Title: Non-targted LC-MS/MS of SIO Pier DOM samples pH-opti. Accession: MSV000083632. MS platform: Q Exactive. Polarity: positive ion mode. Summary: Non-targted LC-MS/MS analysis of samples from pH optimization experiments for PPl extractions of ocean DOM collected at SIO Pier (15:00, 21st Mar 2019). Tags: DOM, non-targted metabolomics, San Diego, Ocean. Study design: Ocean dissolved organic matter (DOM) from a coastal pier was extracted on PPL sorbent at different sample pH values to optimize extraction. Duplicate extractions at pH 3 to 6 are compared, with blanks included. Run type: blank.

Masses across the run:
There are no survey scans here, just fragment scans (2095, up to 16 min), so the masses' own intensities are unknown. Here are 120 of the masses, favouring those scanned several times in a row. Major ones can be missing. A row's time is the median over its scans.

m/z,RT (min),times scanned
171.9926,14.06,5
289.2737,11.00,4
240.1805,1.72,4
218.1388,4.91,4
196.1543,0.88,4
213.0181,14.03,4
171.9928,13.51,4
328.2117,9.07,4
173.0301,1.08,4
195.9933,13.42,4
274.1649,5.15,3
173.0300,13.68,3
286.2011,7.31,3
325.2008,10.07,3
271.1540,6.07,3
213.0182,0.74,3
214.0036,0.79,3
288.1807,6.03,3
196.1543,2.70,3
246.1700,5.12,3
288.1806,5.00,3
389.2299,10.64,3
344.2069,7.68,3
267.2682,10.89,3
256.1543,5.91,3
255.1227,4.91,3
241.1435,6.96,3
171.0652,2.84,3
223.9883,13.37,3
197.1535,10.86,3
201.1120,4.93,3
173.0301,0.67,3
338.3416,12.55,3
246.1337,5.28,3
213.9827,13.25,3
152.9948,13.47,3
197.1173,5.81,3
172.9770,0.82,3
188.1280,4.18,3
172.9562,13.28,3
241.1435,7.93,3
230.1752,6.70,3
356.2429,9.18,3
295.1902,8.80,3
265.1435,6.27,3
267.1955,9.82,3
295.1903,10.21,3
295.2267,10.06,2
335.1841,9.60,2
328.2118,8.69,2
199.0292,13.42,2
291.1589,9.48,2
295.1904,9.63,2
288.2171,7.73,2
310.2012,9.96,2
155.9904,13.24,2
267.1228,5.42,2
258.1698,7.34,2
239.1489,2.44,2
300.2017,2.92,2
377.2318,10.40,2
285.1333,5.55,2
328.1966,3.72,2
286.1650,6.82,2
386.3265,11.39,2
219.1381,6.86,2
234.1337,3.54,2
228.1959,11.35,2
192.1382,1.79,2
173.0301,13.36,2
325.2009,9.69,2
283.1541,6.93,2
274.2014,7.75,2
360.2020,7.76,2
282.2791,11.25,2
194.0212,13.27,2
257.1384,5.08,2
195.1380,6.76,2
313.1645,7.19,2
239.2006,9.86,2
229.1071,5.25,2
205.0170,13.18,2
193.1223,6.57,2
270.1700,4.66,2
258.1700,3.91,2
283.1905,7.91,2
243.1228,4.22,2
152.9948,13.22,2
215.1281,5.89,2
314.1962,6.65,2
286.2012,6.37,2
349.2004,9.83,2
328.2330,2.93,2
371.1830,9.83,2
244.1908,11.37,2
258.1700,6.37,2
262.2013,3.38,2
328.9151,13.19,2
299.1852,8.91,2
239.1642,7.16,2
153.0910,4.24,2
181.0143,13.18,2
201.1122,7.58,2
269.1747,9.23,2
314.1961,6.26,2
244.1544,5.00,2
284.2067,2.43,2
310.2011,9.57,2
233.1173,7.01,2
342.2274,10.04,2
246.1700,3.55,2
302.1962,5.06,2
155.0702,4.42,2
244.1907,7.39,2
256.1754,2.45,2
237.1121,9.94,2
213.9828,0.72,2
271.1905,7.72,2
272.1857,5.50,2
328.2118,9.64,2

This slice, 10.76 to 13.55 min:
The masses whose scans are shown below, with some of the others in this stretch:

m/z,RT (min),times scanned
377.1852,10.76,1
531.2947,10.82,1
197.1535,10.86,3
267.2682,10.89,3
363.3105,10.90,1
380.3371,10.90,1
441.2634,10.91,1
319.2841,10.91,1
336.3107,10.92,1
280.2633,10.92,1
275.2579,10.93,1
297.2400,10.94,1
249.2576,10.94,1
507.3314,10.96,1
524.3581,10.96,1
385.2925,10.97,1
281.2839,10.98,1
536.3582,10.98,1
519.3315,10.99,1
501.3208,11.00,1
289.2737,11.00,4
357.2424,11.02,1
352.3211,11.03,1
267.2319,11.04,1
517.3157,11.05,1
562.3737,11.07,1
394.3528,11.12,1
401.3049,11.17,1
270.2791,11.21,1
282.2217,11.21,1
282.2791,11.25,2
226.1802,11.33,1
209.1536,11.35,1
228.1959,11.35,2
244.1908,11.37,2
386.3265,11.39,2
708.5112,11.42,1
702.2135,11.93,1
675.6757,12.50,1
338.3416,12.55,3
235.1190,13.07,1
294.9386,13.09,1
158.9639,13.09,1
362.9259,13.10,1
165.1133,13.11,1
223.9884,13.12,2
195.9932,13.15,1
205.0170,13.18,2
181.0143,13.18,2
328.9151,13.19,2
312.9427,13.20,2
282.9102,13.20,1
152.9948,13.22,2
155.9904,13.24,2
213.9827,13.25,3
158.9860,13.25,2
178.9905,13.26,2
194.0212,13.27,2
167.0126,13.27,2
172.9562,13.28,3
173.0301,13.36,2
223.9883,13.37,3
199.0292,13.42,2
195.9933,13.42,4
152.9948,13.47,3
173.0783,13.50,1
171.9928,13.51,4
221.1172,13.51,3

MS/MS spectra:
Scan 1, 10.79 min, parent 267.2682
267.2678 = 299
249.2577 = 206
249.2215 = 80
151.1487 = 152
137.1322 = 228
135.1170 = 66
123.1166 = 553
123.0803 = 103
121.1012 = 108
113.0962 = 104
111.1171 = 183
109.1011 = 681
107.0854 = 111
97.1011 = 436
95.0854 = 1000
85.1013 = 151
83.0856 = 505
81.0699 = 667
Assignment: Composition C18H35O+; not identified further. Confidence 1.00.
Peak formulas, by exact mass: m/z 267.2678 C18H35O+ precursor; m/z 249.2577 C18H33+ (H2O lost); m/z 151.1487 C11H19+ (C7H16O lost); m/z 137.1322 C10H17+ (C8H18O lost); m/z 135.1170 C10H15+; m/z 123.1166 C9H15+ (C9H20O lost); m/z 121.1012 C9H13+; m/z 113.0962 C7H13O+ (C11H22 lost); m/z 111.1171 C8H15+ (C10H20O lost); m/z 109.1011 C8H13+ (C10H22O lost); m/z 107.0854 C8H11+; m/z 97.1011 C7H13+ (C11H22O lost); m/z 95.0854 C7H11+ (C11H24O lost); m/z 85.1013 C6H13+ (C12H22O lost); m/z 83.0856 C6H11+ (C12H24O lost); m/z 81.0699 C6H9+ (C12H26O lost)

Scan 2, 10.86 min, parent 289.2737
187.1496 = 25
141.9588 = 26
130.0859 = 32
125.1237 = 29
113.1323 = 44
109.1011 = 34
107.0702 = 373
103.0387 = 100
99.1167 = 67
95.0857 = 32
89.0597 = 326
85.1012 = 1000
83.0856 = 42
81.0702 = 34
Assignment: Likely formula C17H36O3 ([M+H]+, ion C17H37O3+). Confidence 0.97.
Peak formulas, by exact mass: m/z 113.1323 C8H17+ (C9H20O3 lost); m/z 107.0702 C4H11O3+ (C13H26 lost); m/z 99.1167 C7H15+ (C10H22O3 lost); m/z 85.1012 C6H13+; m/z 83.0856 C6H11+

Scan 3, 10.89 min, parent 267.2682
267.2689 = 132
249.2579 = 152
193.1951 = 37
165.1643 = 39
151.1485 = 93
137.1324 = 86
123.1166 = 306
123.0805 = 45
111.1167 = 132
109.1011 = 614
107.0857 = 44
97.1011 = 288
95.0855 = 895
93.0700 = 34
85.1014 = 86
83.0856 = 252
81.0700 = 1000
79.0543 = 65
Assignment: Composition C18H35O+; not identified further. Confidence 1.00.
Peak formulas, by exact mass: m/z 267.2689 C18H35O+ precursor; m/z 249.2579 C18H33+ (H2O lost); m/z 151.1485 C11H19+ (C7H16O lost); m/z 137.1324 C10H17+ (C8H18O lost); m/z 123.1166 C9H15+ (C9H20O lost); m/z 111.1167 C8H15+ (C10H20O lost); m/z 109.1011 C8H13+ (C10H22O lost); m/z 107.0857 C8H11+; m/z 97.1011 C7H13+ (C11H22O lost); m/z 95.0855 C7H11+ (C11H24O lost); m/z 85.1014 C6H13+ (C12H22O lost); m/z 83.0856 C6H11+ (C12H24O lost); m/z 81.0700 C6H9+ (C12H26O lost); m/z 79.0543 C6H7+

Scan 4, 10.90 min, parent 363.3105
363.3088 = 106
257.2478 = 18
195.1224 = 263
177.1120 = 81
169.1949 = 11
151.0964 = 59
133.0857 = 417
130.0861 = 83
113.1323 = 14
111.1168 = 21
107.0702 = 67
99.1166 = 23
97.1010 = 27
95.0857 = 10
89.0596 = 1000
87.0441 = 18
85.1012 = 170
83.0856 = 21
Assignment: Composition C20H43O5+; not identified further. Confidence 1.00.
Peak formulas, by exact mass: m/z 363.3088 C20H43O5+ precursor; m/z 195.1224 C8H19O5+ (C12H24 lost); m/z 151.0964 C6H15O4+; m/z 107.0702 C4H11O3+; m/z 85.1012 C6H13+

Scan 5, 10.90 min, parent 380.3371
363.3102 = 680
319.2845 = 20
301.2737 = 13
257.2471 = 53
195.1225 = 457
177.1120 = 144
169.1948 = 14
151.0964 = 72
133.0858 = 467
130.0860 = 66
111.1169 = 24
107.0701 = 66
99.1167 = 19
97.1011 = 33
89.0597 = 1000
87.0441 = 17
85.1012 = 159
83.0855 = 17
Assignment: [M+NH4]+ of C20H42O5; probably 3,6,9,12-Tetraoxatetracosan-1-ol, CCCCCCCCCCCCOCCOCCOCCOCCO or a near isomer. Confidence 0.83.
Peak formulas, by exact mass: m/z 363.3102 C20H43O5+ (NH3 lost); m/z 195.1225 C8H19O5+ (C12H27N lost); m/z 151.0964 C6H15O4+; m/z 107.0701 C4H11O3+; m/z 85.1012 C6H13+

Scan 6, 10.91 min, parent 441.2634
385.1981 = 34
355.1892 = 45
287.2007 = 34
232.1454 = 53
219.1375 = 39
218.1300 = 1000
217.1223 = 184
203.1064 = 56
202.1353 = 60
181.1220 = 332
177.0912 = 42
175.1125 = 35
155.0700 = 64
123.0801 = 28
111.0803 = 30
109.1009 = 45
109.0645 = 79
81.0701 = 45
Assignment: Composition C27H37O5+; not identified further. Confidence 0.91.
Peak formulas, by exact mass: m/z 355.1892 C22H27O4+ (C5H10O lost); m/z 218.1300 C14H18O2+•; m/z 217.1223 C14H17O2+; m/z 203.1064 C13H15O2+; m/z 181.1220 C11H17O2+; m/z 177.0912 C11H13O2+; m/z 155.0700 C8H11O3+; m/z 109.1009 C8H13+; m/z 109.0645 C7H9O+; m/z 81.0701 C6H9+

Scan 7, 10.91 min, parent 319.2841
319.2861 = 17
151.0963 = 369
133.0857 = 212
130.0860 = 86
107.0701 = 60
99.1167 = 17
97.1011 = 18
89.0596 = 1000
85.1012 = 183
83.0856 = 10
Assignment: C18H38O4, seen as [M+H]+. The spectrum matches Triethylene Glycol Monododecyl Ether, CCCCCCCCCCCCOCCOCCOCCO (MSI level 2). Chain isomers are possible.
Peak formulas, by exact mass: m/z 319.2861 C18H39O4+ precursor; m/z 151.0963 C6H15O4+ (C12H24 lost); m/z 107.0701 C4H11O3+; m/z 99.1167 C7H15+; m/z 97.1011 C7H13+; m/z 85.1012 C6H13+

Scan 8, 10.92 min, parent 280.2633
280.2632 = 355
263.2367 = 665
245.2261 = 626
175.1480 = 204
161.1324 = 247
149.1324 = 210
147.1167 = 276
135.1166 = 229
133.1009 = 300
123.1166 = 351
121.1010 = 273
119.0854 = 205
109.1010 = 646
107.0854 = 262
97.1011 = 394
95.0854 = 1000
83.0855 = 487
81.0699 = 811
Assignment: Composition C18H34NO+; not identified further. Confidence 0.99.
Peak formulas, by exact mass: m/z 280.2632 C18H34NO+ precursor; m/z 263.2367 C18H31O+ (NH3 lost); m/z 245.2261 C18H29+ (H2O + NH3 lost); m/z 149.1324 C11H17+ (C7H17NO lost); m/z 147.1167 C11H15+; m/z 135.1166 C10H15+ (C8H19NO lost); m/z 133.1009 C10H13+; m/z 123.1166 C9H15+ (C9H19NO lost); m/z 121.1010 C9H13+ (C9H21NO lost); m/z 119.0854 C9H11+; m/z 109.1010 C8H13+ (C10H21NO lost); m/z 107.0854 C8H11+ (C10H23NO lost); m/z 97.1011 C7H13+ (C11H21NO lost); m/z 95.0854 C7H11+ (C11H23NO lost); m/z 83.0855 C6H11+ (C12H23NO lost); m/z 81.0699 C6H9+ (C12H25NO lost)

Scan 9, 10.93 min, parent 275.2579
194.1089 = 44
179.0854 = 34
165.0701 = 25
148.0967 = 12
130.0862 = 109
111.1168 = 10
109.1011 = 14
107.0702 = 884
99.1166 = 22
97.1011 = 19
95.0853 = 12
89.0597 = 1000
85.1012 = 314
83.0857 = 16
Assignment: [M+H]+ of C16H34O3; probably 2-(2-dodecoxyethoxy)ethanol, CCCCCCCCCCCCOCCOCCO or a near isomer. Confidence 0.75. Class: Organooxygen compounds.
Peak formulas, by exact mass: m/z 107.0702 C4H11O3+ (C12H24 lost); m/z 85.1012 C6H13+ (C10H22O3 lost)

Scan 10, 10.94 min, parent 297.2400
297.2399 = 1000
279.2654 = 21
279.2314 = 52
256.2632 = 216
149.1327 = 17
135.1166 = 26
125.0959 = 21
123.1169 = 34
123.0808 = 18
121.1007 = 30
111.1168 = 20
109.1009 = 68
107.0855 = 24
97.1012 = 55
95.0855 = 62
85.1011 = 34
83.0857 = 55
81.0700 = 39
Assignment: Elutes with scan 9, and together they fit one molecule, C16H34O3, as [M+H]+ there and [M+Na]+ here. The ion is then C16H34NaO3+.
Peak formulas, by exact mass: m/z 297.2399 C16H34NaO3+ precursor; m/z 149.1327 C11H17+; m/z 135.1166 C10H15+; m/z 125.0959 C8H13O+; m/z 123.1169 C9H15+; m/z 121.1007 C9H13+; m/z 111.1168 C8H15+; m/z 109.1009 C8H13+; m/z 107.0855 C8H11+; m/z 97.1012 C7H13+; m/z 95.0855 C7H11+; m/z 85.1011 C6H13+; m/z 83.0857 C6H11+; m/z 81.0700 C6H9+

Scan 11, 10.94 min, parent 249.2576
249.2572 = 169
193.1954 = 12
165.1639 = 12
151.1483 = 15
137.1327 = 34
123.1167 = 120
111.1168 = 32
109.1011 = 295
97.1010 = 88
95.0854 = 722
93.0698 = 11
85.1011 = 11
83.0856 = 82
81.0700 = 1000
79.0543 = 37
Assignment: Composition C18H33+; not identified further. Confidence 1.00.
Peak formulas, by exact mass: m/z 249.2572 C18H33+ precursor; m/z 123.1167 C9H15+ (C9H18 lost); m/z 109.1011 C8H13+ (C10H20 lost); m/z 97.1010 C7H13+ (C11H20 lost); m/z 95.0854 C7H11+ (C11H22 lost); m/z 83.0856 C6H11+ (C12H22 lost); m/z 81.0700 C6H9+ (C12H24 lost)

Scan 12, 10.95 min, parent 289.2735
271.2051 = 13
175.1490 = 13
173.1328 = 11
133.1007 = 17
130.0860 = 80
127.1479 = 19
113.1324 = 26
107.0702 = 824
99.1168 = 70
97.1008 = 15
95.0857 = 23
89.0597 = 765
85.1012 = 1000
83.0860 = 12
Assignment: Likely formula C17H36O3 ([M+H]+, ion C17H37O3+). Confidence 0.98.
Peak formulas, by exact mass: m/z 107.0702 C4H11O3+ (C13H26 lost); m/z 99.1168 C7H15+ (C10H22O3 lost); m/z 85.1012 C6H13+
Structure candidates for C17H36O3 [M+H]+, most likely first: 0.10 2-(2-tridecoxyethoxy)ethanol, CCCCCCCCCCCCCOCCOCCO; 0.90 not listed

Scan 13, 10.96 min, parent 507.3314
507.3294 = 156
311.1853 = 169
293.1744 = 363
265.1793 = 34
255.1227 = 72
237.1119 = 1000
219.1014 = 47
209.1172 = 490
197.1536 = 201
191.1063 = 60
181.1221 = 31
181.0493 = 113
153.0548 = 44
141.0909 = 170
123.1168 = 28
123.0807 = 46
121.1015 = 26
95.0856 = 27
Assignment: Likely formula C29H46O7 ([M+H]+, ion C29H47O7+). Confidence 0.83.
Peak formulas, by exact mass: m/z 507.3294 C29H47O7+ precursor; m/z 311.1853 C17H27O5+ (C12H20O2 lost); m/z 293.1744 C17H25O4+; m/z 255.1227 C13H19O5+; m/z 237.1119 C13H17O4+; m/z 219.1014 C13H15O3+; m/z 209.1172 C12H17O3+; m/z 197.1536 C12H21O2+; m/z 191.1063 C12H15O2+; m/z 181.0493 C9H9O4+; m/z 153.0548 C8H9O3+; m/z 141.0909 C8H13O2+

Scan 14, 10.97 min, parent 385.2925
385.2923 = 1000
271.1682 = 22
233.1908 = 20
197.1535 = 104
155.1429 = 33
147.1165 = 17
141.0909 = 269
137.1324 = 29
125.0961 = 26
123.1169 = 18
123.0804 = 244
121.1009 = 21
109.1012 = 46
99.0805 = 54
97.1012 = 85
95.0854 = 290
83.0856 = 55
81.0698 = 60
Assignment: Comes out with scan 5, and the two masses fit one molecule, C20H42O5, as [M+NH4]+ there and [M+Na]+ here. Tentatively 3,6,9,12-Tetraoxatetracosan-1-ol, CCCCCCCCCCCCOCCOCCOCCOCCO or a related isomer (C20H42O5, [M+Na]+). This ion alone may not settle the call. Confidence 0.60.
Peak formulas, by exact mass: m/z 385.2923 C20H42NaO5+ precursor; m/z 197.1535 C12H21O2+; m/z 155.1429 C10H19O+; m/z 147.1165 C11H15+; m/z 141.0909 C8H13O2+; m/z 137.1324 C10H17+; m/z 125.0961 C8H13O+; m/z 123.1169 C9H15+; m/z 121.1009 C9H13+; m/z 109.1012 C8H13+; m/z 99.0805 C6H11O+; m/z 97.1012 C7H13+; m/z 95.0854 C7H11+; m/z 83.0856 C6H11+; m/z 81.0698 C6H9+

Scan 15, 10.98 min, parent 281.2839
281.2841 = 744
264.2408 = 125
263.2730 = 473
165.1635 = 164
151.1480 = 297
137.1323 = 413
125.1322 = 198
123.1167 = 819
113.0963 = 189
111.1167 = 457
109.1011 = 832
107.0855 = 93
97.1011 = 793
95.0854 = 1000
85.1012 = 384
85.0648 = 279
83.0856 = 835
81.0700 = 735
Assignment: Composition C19H37O+; not identified further. Confidence 1.00.
Peak formulas, by exact mass: m/z 281.2841 C19H37O+ precursor; m/z 263.2730 C19H35+ (H2O lost); m/z 165.1635 C12H21+ (C7H16O lost); m/z 151.1480 C11H19+ (C8H18O lost); m/z 137.1323 C10H17+ (C9H20O lost); m/z 125.1322 C9H17+ (C10H20O lost); m/z 123.1167 C9H15+ (C10H22O lost); m/z 113.0963 C7H13O+ (C12H24 lost); m/z 111.1167 C8H15+ (C11H22O lost); m/z 109.1011 C8H13+ (C11H24O lost); m/z 107.0855 C8H11+; m/z 97.1011 C7H13+ (C12H24O lost); m/z 95.0854 C7H11+ (C12H26O lost); m/z 85.1012 C6H13+ (C13H24O lost); m/z 85.0648 C5H9O+ (C14H28 lost); m/z 83.0856 C6H11+ (C13H26O lost); m/z 81.0700 C6H9+

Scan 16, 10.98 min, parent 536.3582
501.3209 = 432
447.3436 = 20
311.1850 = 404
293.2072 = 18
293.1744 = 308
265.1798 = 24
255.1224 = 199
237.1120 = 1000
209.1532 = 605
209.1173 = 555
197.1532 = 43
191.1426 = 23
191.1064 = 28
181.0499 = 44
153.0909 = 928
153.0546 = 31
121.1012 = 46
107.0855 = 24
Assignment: Likely formula C30H46O7 ([M+NH4]+, ion C30H50NO7+). Confidence 0.87.
Peak formulas, by exact mass: m/z 501.3209 C30H45O6+ (H2O + NH3 lost); m/z 311.1850 C17H27O5+; m/z 293.1744 C17H25O4+; m/z 255.1224 C13H19O5+; m/z 237.1120 C13H17O4+; m/z 209.1532 C13H21O2+; m/z 209.1173 C12H17O3+; m/z 197.1532 C12H21O2+; m/z 181.0499 C9H9O4+; m/z 153.0909 C9H13O2+; m/z 121.1012 C9H13+

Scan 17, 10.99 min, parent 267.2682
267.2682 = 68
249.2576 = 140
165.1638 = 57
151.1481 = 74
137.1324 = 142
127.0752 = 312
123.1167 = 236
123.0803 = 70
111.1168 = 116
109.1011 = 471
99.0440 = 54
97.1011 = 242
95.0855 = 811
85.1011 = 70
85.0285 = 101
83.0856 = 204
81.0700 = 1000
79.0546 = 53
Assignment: Composition C18H35O+; not identified further. Confidence 1.00.
Peak formulas, by exact mass: m/z 267.2682 C18H35O+ precursor; m/z 249.2576 C18H33+ (H2O lost); m/z 165.1638 C12H21+ (C6H14O lost); m/z 151.1481 C11H19+ (C7H16O lost); m/z 137.1324 C10H17+ (C8H18O lost); m/z 123.1167 C9H15+ (C9H20O lost); m/z 111.1168 C8H15+ (C10H20O lost); m/z 109.1011 C8H13+ (C10H22O lost); m/z 97.1011 C7H13+ (C11H22O lost); m/z 95.0855 C7H11+ (C11H24O lost); m/z 85.1011 C6H13+ (C12H22O lost); m/z 83.0856 C6H11+ (C12H24O lost); m/z 81.0700 C6H9+ (C12H26O lost); m/z 79.0546 C6H7+

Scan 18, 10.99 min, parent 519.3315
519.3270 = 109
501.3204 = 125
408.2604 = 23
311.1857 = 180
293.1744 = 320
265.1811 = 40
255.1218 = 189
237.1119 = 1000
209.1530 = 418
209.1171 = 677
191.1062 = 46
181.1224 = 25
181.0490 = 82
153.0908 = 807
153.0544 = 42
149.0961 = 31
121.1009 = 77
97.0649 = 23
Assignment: Elutes with scan 16, and the two masses fit one molecule, C30H46O7, as [M+NH4]+ there and [M+H]+ here. That would make the ion C30H47O7+.
Peak formulas, by exact mass: m/z 519.3270 C30H47O7+ precursor; m/z 501.3204 C30H45O6+ (H2O lost); m/z 311.1857 C17H27O5+; m/z 293.1744 C17H25O4+; m/z 255.1218 C13H19O5+; m/z 237.1119 C13H17O4+; m/z 209.1530 C13H21O2+; m/z 209.1171 C12H17O3+; m/z 191.1062 C12H15O2+; m/z 181.0490 C9H9O4+; m/z 153.0908 C9H13O2+; m/z 153.0544 C8H9O3+; m/z 121.1009 C9H13+

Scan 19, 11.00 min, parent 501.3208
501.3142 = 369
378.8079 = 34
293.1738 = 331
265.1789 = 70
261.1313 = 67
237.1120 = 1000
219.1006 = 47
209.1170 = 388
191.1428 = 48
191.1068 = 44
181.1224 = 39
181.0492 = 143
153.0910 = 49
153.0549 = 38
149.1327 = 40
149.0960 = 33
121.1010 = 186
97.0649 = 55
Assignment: Appears at about the same time as scan 16, and together they fit one molecule, C30H46O7, as [M+NH4]+ there and [M+H-H2O]+ here. The ion is then C30H45O6+.
Peak formulas, by exact mass: m/z 293.1738 C17H25O4+; m/z 265.1789 C16H25O3+; m/z 237.1120 C13H17O4+; m/z 219.1006 C13H15O3+; m/z 209.1170 C12H17O3+; m/z 191.1428 C13H19O+; m/z 191.1068 C12H15O2+; m/z 181.0492 C9H9O4+; m/z 153.0910 C9H13O2+; m/z 149.1327 C11H17+; m/z 121.1010 C9H13+; m/z 97.0649 C6H9O+

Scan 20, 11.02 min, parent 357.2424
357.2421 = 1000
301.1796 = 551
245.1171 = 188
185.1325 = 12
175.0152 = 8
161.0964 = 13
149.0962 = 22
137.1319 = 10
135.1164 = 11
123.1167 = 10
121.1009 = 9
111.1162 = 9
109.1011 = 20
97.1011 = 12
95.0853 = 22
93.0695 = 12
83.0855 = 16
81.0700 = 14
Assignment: Composition C23H33O3+; not identified further. Confidence 0.95.
Peak formulas, by exact mass: m/z 357.2421 C23H33O3+ precursor; m/z 301.1796 C19H25O3+ (C4H8 lost); m/z 245.1171 C15H17O3+ (C8H16 lost); m/z 149.0962 C10H13O+; m/z 95.0853 C7H11+

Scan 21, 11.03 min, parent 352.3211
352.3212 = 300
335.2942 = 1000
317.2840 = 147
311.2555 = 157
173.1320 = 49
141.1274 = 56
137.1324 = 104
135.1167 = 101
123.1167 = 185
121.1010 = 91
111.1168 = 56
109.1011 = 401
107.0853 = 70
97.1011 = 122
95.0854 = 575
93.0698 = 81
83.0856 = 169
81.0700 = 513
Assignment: Tentatively the lipid FA 22:3 (C22H38O2, [M+NH4]+). Confidence 0.55.
Peak formulas, by exact mass: m/z 352.3212 C22H42NO2+ precursor; m/z 335.2942 C22H39O2+ (NH3 lost); m/z 317.2840 C22H37O+ (H2O + NH3 lost); m/z 173.1320 C13H17+; m/z 141.1274 C9H17O+; m/z 137.1324 C10H17+; m/z 135.1167 C10H15+; m/z 123.1167 C9H15+; m/z 121.1010 C9H13+; m/z 111.1168 C8H15+; m/z 109.1011 C8H13+; m/z 107.0853 C8H11+; m/z 97.1011 C7H13+; m/z 95.0854 C7H11+; m/z 93.0698 C7H9+; m/z 83.0856 C6H11+; m/z 81.0700 C6H9+

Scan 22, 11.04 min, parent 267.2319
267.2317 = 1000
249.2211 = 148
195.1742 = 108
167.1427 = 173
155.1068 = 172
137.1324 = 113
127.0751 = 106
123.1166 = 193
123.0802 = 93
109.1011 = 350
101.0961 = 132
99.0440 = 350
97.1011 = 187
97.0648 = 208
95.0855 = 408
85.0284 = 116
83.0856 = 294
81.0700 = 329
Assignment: Composition C17H31O2+; not identified further. Confidence 1.00.
Peak formulas, by exact mass: m/z 267.2317 C17H31O2+ precursor; m/z 249.2211 C17H29O+ (H2O lost); m/z 195.1742 C13H23O+ (C4H8O lost); m/z 167.1427 C11H19O+ (C6H12O lost); m/z 155.1068 C9H15O2+ (C8H16 lost); m/z 137.1324 C10H17+ (C7H14O2 lost); m/z 127.0751 C7H11O2+ (C10H20 lost); m/z 123.1166 C9H15+ (C8H16O2 lost); m/z 109.1011 C8H13+ (C9H18O2 lost); m/z 101.0961 C6H13O+ (C11H18O lost); m/z 99.0440 C5H7O2+ (C12H24 lost); m/z 97.1011 C7H13+ (C10H18O2 lost); m/z 97.0648 C6H9O+ (C11H22O lost); m/z 95.0855 C7H11+ (C10H20O2 lost); m/z 85.0284 C4H5O2+ (C13H26 lost); m/z 83.0856 C6H11+ (C11H20O2 lost); m/z 81.0700 C6H9+ (C11H22O2 lost)

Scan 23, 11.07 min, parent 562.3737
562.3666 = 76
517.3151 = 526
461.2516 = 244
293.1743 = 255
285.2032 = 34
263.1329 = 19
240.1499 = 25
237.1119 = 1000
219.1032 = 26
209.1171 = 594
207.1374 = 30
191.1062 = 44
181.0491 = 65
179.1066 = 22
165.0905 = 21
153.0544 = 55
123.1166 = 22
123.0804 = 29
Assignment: Neutral losses: C2H7N to 517.3151. Small ions: 153.0544 C8H9O3+. Formula: undetermined. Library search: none.

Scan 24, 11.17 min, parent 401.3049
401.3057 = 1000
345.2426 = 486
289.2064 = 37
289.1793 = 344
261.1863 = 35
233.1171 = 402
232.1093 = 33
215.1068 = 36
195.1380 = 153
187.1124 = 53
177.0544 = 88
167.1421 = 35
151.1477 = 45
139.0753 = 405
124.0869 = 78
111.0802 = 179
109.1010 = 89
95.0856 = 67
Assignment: Likely formula C26H40O3 ([M+H]+, ion C26H41O3+). Confidence 0.78.
Peak formulas, by exact mass: m/z 401.3057 C26H41O3+ precursor; m/z 345.2426 C22H33O3+ (C4H8 lost); m/z 289.1793 C18H25O3+ (C8H16 lost); m/z 233.1171 C14H17O3+ (C12H24 lost); m/z 215.1068 C14H15O2+ (C12H26O lost); m/z 195.1380 C12H19O2+; m/z 187.1124 C13H15O+; m/z 177.0544 C10H9O3+; m/z 167.1421 C11H19O+; m/z 151.1477 C11H19+; m/z 139.0753 C8H11O2+; m/z 111.0802 C7H11O+; m/z 109.1010 C8H13+; m/z 95.0856 C7H11+

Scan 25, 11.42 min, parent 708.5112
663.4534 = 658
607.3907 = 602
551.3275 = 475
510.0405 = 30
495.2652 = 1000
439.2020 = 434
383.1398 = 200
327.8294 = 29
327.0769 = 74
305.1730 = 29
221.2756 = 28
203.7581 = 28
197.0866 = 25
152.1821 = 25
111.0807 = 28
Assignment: Neutral losses: C2H7N to 663.4534. Formula candidates: C44H71NO4P+ 0.25. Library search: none.

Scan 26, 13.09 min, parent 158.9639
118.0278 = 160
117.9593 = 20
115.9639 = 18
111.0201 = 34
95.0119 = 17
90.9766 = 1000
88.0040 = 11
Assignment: Reads as salt cluster ion. Confidence 0.80.

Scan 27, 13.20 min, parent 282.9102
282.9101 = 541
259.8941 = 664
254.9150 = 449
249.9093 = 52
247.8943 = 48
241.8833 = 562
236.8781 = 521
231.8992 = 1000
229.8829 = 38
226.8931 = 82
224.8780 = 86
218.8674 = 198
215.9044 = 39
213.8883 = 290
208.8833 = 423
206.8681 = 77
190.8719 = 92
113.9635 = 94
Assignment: Reads as inorganic or metal-containing ion. Confidence 0.80.

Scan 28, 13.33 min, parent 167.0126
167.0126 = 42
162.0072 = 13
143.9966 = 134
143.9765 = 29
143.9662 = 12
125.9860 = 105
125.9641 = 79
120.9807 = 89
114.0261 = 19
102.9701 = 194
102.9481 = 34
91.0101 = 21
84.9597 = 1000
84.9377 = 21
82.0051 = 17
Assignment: Reads as inorganic or metal-containing ion. Confidence 0.80.

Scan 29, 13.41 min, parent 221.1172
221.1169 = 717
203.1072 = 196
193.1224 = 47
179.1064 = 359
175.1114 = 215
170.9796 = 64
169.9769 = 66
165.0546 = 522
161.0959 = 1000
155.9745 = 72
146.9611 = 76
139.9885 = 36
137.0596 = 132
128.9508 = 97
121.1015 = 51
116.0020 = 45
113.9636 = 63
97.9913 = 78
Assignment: Likely formula C13H16O3 ([M+H]+, ion C13H17O3+). Confidence 0.80.
Peak formulas, by exact mass: m/z 221.1169 C13H17O3+ precursor; m/z 203.1072 C13H15O2+ (H2O lost); m/z 193.1224 C12H17O2+ (CO lost); m/z 179.1064 C11H15O2+ (C2H2O lost); m/z 175.1114 C12H15O+ (CH2O2 lost); m/z 165.0546 C9H9O3+ (C4H8 lost); m/z 161.0959 C11H13O+ (C2H4O2 lost); m/z 137.0596 C8H9O2+ (C5H8O lost); m/z 121.1015 C9H13+ (C4H4O3 lost)
Structure candidates for C13H16O3 [M+H]+, most likely first: 0.29 CC(=O)C=CC12OC1(C)C=CC(=O)C2(C)C; 0.05 7-tert-butyl-1-oxaspiro[4.5]deca-6,9-diene-2,8-dione, CC(C)(C)C1=CC2(C=CC1=O)CCC(=O)O2; 0.66 not listed

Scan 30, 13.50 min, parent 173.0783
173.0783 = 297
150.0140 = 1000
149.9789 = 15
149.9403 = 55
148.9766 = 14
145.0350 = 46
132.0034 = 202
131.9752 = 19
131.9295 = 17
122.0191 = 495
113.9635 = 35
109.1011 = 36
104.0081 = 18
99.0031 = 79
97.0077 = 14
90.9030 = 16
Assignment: Ion formula probably C6H14NaO4+. This spectrum alone may not be enough to confirm it. Some main peaks are unassigned, so the spectrum may be mixed.

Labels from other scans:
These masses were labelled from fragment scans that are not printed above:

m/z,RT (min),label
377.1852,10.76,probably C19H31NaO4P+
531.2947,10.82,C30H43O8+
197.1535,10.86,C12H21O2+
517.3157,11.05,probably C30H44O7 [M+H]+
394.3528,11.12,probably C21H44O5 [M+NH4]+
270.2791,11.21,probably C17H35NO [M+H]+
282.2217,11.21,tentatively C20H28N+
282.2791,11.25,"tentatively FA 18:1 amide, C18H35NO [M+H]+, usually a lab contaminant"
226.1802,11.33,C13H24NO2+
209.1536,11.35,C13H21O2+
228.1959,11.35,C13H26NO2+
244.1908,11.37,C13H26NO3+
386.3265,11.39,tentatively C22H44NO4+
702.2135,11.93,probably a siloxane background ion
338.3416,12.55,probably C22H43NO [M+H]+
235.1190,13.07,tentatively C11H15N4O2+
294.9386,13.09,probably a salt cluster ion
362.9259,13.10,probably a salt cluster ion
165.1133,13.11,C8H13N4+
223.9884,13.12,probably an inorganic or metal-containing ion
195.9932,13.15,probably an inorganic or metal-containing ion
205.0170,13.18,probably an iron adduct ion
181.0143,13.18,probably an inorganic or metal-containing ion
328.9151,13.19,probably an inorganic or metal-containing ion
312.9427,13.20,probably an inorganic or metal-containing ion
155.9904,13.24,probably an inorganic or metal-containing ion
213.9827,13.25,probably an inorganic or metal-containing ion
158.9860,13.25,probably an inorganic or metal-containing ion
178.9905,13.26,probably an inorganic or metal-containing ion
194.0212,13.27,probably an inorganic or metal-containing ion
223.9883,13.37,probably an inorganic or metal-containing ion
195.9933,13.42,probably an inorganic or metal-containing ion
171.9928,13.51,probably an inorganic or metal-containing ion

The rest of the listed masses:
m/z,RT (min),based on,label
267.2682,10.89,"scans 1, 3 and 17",C18H35O+
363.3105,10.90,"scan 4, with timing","probably [M+H]+ of the molecule that gives 380.3371 (likely 3,6,9,12-Tetraoxatetracosan-1-ol or an isomer), usually a lab contaminant"
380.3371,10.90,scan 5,"likely 3,6,9,12-Tetraoxatetracosan-1-ol or an isomer, C20H42O5 [M+NH4]+, usually a lab contaminant"
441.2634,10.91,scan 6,C27H37O5+
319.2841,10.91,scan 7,"putatively Triethylene Glycol Monododecyl Ether or an isomer, C18H38O4 [M+H]+, usually a lab contaminant"
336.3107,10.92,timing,"probably [M+NH4]+ of the molecule that gives 319.2841 (putatively Triethylene Glycol Monododecyl Ether or an isomer), usually a lab contaminant"
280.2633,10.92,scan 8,C18H34NO+
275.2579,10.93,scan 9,"likely 2-(2-dodecoxyethoxy)ethanol or an isomer, C16H34O3 [M+H]+, usually a lab contaminant"
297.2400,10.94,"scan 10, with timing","probably [M+Na]+ of the molecule that gives 275.2579 (likely 2-(2-dodecoxyethoxy)ethanol or an isomer), usually a lab contaminant"
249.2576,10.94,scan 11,C18H33+
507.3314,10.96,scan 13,probably C29H46O7 [M+H]+
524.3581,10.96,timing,probably [M+NH4]+ of the molecule that gives 507.3314 (C29H46O7)
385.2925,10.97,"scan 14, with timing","probably [M+Na]+ of the molecule that gives 380.3371 (likely 3,6,9,12-Tetraoxatetracosan-1-ol or an isomer), usually a lab contaminant"
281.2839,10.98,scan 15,C19H37O+
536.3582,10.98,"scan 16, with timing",probably [M+NH4]+ of the molecule that gives 519.3315 (C30H46O7)
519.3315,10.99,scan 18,probably C30H46O7 [M+H]+
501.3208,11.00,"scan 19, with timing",probably [M+H-H2O]+ of the molecule that gives 519.3315 (C30H46O7)
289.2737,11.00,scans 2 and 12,probably C17H36O3 [M+H]+
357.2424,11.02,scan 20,C23H33O3+
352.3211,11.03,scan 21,"tentatively FA 22:3, C22H38O2 [M+NH4]+"
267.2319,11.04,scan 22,C17H31O2+
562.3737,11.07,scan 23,unknown
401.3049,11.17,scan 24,probably C26H40O3 [M+H]+
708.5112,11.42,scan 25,unknown
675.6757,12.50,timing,probably [2M+H]+ of the molecule that gives 338.3416 (C22H43NO)
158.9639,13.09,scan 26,probably a salt cluster ion
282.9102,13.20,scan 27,probably an inorganic or metal-containing ion
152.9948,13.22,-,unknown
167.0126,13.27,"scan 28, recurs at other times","probably an inorganic or metal-containing ion (perhaps background, or a peak's tail)"
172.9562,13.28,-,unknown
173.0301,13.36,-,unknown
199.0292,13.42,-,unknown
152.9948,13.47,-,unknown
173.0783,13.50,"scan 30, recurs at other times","tentatively C6H14NaO4+ (the spectrum may be mixed) (perhaps background, or a peak's tail)"
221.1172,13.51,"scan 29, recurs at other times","probably C13H16O3 [M+H]+ (perhaps background, or a peak's tail)"

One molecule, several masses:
- At 10.90 min, 3 masses probably come from one molecule, likely 3,6,9,12-Tetraoxatetracosan-1-ol or an isomer (C20H42O5), usually a lab contaminant: 380.3371 [M+NH4]+, 363.3105 [M+H]+ and 385.2925 [M+Na]+.
- At 10.91 min, 2 masses probably come from one molecule, putatively Triethylene Glycol Monododecyl Ether or an isomer (C18H38O4), usually a lab contaminant: 319.2841 [M+H]+ and 336.3107 [M+NH4]+.
- At 10.93 min, 2 masses probably come from one molecule, likely 2-(2-dodecoxyethoxy)ethanol or an isomer (C16H34O3), usually a lab contaminant: 275.2579 [M+H]+ and 297.2400 [M+Na]+.
- At 10.96 min, 2 masses probably come from one molecule, C29H46O7: 507.3314 [M+H]+ and 524.3581 [M+NH4]+.
- At 10.99 min, 3 masses probably come from one molecule, C30H46O7: 519.3315 [M+H]+, 536.3582 [M+NH4]+ and 501.3208 [M+H-H2O]+.
- At 12.55 min, 2 masses probably come from one molecule, C22H43NO: 338.3416 [M+H]+ and 675.6757 [2M+H]+.